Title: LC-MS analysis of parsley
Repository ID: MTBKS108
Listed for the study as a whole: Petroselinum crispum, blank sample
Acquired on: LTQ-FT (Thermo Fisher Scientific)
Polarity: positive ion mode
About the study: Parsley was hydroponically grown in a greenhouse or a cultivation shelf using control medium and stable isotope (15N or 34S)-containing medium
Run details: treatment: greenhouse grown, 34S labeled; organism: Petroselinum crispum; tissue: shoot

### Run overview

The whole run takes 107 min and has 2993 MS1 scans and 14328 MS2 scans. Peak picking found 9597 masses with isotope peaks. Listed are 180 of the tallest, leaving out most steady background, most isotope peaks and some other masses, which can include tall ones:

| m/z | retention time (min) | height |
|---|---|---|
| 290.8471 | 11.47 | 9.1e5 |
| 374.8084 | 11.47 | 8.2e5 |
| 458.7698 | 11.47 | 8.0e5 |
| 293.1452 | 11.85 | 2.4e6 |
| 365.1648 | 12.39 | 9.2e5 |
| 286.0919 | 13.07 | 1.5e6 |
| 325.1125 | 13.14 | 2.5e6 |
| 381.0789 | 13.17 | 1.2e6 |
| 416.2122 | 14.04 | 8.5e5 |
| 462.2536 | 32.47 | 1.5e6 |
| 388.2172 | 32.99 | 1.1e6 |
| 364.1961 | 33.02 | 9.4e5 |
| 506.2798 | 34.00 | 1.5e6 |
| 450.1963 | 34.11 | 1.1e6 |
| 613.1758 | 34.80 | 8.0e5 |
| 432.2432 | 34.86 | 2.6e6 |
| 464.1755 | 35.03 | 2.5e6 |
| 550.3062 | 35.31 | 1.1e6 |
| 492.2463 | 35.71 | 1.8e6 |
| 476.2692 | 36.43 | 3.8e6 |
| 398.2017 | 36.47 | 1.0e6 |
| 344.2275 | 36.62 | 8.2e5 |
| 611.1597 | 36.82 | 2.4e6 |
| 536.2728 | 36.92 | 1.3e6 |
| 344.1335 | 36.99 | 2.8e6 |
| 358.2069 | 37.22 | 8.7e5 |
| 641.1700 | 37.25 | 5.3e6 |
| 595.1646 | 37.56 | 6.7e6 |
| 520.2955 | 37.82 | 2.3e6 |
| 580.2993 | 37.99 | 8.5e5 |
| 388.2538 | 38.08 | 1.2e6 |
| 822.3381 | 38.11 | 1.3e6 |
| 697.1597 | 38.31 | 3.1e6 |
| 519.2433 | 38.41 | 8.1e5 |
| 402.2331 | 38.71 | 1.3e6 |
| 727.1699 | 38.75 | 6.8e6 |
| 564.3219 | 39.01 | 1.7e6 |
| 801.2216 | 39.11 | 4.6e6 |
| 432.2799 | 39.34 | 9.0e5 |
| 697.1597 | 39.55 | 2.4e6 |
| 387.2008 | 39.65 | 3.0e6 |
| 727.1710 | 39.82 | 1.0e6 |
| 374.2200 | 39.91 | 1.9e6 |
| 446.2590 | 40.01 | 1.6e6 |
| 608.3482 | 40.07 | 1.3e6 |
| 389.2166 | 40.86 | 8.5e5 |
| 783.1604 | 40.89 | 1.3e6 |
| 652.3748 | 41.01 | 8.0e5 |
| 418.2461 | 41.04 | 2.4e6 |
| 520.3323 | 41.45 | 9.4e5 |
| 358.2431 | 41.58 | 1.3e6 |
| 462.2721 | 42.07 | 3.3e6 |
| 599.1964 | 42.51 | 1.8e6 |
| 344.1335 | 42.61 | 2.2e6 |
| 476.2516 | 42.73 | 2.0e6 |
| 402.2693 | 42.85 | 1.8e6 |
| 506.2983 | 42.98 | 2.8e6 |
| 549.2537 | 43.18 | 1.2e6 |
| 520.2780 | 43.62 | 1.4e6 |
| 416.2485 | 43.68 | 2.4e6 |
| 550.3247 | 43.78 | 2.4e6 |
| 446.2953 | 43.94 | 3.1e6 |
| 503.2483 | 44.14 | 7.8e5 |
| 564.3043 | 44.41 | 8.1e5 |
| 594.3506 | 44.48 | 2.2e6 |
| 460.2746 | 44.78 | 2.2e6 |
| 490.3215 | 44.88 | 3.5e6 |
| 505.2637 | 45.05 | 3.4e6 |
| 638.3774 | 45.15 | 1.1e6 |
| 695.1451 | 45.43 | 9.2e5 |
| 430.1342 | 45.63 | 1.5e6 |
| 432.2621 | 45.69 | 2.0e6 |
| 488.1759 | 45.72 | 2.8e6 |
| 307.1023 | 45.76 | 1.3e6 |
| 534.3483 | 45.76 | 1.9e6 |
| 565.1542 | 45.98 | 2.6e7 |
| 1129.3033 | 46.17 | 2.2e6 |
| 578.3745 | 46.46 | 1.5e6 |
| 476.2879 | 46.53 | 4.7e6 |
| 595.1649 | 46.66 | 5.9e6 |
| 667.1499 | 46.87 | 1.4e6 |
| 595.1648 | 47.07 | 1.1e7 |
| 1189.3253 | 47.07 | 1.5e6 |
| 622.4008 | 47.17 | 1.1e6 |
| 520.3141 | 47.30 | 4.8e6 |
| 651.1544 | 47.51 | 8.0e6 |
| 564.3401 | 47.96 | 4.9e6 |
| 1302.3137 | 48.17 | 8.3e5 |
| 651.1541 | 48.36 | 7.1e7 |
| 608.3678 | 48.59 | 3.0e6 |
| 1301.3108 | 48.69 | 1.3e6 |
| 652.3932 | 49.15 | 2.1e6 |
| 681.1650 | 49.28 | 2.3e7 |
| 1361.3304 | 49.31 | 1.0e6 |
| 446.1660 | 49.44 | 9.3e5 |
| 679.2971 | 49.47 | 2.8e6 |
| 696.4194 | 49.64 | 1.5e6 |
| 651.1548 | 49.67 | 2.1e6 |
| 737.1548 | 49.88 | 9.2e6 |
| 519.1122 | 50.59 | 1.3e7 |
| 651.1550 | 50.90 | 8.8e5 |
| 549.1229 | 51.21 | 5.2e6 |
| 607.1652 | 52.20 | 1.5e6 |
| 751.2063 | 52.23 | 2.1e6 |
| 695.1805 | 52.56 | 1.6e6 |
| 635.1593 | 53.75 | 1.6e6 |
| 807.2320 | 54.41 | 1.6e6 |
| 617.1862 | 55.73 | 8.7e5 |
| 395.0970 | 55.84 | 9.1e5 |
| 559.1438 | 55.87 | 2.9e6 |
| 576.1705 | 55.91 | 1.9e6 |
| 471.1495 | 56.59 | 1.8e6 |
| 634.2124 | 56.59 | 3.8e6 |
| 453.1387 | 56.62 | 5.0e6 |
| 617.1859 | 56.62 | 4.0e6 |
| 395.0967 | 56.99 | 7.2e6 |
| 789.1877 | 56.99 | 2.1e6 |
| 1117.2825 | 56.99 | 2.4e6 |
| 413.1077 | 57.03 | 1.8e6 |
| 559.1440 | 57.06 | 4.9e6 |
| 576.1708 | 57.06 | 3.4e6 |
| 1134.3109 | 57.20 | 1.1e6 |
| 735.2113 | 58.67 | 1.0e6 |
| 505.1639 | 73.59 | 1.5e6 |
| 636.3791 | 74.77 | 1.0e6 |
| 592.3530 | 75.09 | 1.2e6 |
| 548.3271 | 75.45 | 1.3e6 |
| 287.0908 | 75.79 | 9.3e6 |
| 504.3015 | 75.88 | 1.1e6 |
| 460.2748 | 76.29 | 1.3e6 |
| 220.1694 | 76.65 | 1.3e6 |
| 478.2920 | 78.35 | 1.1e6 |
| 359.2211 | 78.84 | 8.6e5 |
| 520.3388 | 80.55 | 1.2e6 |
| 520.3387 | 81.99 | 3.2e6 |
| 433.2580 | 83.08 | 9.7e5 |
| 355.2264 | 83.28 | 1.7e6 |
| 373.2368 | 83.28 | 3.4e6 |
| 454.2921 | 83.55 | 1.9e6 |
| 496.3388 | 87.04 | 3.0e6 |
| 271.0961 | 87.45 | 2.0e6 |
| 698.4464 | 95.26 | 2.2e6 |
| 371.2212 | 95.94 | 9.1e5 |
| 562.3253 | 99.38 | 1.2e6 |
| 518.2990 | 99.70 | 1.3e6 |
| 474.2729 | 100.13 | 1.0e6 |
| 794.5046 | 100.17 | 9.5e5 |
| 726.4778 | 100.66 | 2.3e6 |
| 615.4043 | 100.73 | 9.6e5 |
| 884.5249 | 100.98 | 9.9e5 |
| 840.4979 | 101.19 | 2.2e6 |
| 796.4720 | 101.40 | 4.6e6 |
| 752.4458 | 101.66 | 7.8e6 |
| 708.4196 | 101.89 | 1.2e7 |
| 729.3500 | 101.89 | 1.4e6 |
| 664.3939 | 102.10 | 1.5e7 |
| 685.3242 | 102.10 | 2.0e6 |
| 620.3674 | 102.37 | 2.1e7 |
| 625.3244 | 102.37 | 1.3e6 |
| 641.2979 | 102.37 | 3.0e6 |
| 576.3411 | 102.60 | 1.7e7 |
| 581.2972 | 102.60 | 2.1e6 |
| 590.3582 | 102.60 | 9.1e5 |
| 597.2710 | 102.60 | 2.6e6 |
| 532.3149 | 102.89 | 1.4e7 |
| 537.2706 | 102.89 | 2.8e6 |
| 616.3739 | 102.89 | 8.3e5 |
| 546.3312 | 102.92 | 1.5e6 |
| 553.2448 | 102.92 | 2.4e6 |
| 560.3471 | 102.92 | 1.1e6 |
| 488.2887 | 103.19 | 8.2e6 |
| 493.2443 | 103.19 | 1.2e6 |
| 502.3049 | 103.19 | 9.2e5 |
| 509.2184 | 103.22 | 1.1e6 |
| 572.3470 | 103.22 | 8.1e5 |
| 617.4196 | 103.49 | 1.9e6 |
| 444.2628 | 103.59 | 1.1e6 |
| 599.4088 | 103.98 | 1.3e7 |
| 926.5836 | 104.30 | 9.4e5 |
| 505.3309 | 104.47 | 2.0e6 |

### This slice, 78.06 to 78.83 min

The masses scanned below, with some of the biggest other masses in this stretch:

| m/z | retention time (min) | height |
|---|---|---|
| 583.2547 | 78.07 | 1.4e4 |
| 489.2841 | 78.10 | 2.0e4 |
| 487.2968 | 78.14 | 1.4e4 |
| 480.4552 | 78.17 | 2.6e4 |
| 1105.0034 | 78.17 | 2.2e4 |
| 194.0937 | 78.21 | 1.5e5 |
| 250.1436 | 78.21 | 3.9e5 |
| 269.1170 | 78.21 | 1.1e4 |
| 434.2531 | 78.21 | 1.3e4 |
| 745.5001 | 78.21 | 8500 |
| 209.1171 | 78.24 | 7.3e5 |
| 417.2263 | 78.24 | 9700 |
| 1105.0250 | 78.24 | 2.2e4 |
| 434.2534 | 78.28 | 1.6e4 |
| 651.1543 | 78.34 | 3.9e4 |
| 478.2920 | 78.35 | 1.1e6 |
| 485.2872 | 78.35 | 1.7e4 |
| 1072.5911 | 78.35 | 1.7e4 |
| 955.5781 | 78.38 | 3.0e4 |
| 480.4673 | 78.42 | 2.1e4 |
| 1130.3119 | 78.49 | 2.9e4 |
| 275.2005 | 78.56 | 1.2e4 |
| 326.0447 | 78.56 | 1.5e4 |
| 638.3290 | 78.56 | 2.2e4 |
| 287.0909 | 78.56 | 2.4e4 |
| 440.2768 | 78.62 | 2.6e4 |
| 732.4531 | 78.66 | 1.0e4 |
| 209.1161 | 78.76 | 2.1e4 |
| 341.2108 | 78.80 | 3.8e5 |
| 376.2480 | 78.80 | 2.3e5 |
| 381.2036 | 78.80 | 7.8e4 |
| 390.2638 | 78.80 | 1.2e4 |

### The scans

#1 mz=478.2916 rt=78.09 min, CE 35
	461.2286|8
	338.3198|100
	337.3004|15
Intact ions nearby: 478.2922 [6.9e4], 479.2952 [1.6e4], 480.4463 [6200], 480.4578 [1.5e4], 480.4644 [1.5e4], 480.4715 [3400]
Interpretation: Best ion formula, uncertain: C23H45NO7P+. A better scan would help confirm this.

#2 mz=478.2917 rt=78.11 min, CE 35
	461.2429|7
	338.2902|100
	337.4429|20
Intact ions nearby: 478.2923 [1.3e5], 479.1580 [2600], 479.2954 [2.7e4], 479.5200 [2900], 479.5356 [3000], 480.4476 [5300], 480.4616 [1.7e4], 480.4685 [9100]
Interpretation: Best ion formula, uncertain: C23H45NO7P+. A better scan would help confirm this.

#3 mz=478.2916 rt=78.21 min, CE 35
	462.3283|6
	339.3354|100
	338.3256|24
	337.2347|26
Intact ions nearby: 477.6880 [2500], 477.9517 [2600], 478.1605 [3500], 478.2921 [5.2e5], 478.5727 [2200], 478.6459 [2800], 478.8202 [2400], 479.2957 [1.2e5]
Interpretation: Best ion formula, uncertain: C23H45NO7P+. A better scan would help confirm this.

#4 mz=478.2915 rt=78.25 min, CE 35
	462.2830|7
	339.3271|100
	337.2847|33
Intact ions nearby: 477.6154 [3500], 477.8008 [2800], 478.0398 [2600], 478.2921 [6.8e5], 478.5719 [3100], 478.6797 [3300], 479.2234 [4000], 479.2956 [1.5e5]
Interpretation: Best ion formula, uncertain: C23H45NO7P+. (p = 0.89). Likely class: Glycerophospholipids. A better scan would help confirm this.
Annotated peaks: 339.3271 C22H43O2+ loss of CH2NO5P

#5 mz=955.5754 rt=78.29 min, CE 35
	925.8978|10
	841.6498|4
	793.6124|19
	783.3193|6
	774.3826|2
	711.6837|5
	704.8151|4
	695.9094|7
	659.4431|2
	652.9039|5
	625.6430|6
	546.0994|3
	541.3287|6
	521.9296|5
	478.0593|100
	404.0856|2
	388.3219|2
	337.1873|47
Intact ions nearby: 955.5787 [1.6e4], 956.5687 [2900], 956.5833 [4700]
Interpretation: Best ion formula, uncertain: C46H89N2O14P2+. Another ion of the same compound would help confirm this.

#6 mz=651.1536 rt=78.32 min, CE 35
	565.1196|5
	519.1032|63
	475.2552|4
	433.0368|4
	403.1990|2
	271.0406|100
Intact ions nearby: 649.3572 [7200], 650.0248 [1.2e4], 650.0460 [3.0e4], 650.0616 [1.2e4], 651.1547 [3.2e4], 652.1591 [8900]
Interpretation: Composition C29H31O17+; not identified further. A better scan would help confirm this.

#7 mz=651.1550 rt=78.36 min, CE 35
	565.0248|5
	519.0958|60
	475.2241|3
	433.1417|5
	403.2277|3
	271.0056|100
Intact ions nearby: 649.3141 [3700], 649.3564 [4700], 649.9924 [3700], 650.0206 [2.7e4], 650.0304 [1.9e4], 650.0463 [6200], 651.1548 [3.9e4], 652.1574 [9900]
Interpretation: Composition C29H31O17+; not identified further. A better scan would help confirm this. Much of the strong signal is not assigned to this ion.

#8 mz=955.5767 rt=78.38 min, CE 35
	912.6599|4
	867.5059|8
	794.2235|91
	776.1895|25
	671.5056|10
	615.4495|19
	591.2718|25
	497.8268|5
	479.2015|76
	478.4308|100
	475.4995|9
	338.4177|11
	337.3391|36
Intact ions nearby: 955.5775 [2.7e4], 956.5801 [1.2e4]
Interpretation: Best ion formula, uncertain: C46H89N2O14P2+. Another ion of the same compound would help confirm this. (p = 0.71).
Annotated peaks: 867.5059 C45H77N2O10P2+ | 475.4995 C32H63N2+

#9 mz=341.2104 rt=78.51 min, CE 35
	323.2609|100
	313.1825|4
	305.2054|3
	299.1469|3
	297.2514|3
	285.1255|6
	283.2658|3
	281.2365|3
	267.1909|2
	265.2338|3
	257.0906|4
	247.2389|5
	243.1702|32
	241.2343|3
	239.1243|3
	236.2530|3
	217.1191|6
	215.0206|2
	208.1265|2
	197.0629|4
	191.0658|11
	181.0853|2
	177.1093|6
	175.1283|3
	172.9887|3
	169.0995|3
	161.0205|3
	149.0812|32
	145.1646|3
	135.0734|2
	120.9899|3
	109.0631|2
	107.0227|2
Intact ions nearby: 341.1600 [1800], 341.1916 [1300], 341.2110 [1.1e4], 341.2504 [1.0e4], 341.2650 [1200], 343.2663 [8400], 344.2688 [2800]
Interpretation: Composition C22H29O3+; not identified further. A better scan would help confirm this. Much of the strong signal is not assigned to this ion. The spectrum may be mixed.

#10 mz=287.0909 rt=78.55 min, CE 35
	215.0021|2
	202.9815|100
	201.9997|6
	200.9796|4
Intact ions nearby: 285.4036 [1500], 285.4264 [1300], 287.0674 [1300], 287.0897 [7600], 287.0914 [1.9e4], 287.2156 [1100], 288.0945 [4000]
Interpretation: Composition C16H15O5+; not identified further. A better scan would help confirm this. Much of the strong signal is not assigned to this ion.

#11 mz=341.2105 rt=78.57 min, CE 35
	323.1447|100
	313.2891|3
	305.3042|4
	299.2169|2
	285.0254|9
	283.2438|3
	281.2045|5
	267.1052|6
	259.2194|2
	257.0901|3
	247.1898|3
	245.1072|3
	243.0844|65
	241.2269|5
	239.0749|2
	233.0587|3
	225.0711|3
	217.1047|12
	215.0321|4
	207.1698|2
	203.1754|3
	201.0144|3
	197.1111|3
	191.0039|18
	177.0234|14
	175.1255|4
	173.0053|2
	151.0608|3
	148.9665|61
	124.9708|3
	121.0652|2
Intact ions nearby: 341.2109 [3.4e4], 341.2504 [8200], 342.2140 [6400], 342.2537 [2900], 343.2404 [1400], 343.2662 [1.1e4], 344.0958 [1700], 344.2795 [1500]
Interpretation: Composition C22H29O3+; not identified further. A better scan would help confirm this. Much of the strong signal is not assigned to this ion.

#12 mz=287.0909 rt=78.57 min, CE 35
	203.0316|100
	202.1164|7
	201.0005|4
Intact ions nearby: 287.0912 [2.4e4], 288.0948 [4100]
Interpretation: Composition C16H15O5+; not identified further. A better scan would help confirm this. Much of the strong signal is not assigned to this ion.

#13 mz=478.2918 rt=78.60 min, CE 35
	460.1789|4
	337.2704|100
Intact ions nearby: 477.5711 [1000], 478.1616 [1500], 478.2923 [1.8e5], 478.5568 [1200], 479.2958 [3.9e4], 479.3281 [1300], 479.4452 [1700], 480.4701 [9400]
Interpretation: Composition C23H45NO7P+; not identified further. A better scan would help confirm this.

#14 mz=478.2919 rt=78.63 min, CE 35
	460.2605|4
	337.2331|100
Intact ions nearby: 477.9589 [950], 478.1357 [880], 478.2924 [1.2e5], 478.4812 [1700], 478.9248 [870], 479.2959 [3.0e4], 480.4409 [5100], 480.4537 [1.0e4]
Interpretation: Composition C23H45NO7P+; not identified further. A better scan would help confirm this.

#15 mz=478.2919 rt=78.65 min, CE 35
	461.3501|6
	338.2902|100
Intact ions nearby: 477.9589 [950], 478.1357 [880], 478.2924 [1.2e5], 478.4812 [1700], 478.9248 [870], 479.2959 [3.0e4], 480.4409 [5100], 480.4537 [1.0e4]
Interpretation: Composition C23H45NO7P+; not identified further. A better scan would help confirm this.

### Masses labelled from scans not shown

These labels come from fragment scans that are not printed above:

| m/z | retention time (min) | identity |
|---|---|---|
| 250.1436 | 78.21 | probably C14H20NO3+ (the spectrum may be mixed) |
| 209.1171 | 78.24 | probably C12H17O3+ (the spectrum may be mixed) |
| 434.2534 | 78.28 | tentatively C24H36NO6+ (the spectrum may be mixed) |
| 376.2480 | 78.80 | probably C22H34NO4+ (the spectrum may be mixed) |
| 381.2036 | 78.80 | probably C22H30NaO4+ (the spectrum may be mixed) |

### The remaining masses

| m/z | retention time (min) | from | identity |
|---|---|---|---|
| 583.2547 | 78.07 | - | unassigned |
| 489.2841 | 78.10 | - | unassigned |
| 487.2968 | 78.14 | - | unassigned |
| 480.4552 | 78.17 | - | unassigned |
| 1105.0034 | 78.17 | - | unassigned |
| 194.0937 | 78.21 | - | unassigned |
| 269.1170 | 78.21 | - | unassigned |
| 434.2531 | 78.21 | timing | probably [2M+NH4]+ of the molecule that gives 209.1171 (C12H16O3) |
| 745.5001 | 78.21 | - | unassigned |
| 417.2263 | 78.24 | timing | probably [2M+H]+ of the molecule that gives 209.1171 (C12H16O3) |
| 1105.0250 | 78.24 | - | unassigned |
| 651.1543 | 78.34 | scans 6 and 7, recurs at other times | probably C29H31O17+ (perhaps background, or a peak's tail) |
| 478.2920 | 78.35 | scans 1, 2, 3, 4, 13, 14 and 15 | tentatively C23H45NO7P+ |
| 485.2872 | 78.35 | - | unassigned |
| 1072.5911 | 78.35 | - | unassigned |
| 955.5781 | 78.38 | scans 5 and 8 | tentatively C46H89N2O14P2+ |
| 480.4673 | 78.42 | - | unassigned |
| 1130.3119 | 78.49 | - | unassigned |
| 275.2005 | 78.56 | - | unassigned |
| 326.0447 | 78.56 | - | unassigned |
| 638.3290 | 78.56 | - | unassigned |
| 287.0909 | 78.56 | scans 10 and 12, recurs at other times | probably C16H15O5+ (the spectrum may be mixed) (perhaps background, or a peak's tail) |
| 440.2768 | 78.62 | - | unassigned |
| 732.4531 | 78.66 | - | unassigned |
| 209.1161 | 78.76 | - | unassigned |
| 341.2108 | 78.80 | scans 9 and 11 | probably C22H29O3+ (the spectrum may be mixed) |
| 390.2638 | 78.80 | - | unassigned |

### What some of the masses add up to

- At 78.24 min, 3 masses probably come from one molecule, C12H16O3: 209.1171 [M+H]+, 417.2263 [2M+H]+ and 434.2531 [2M+NH4]+.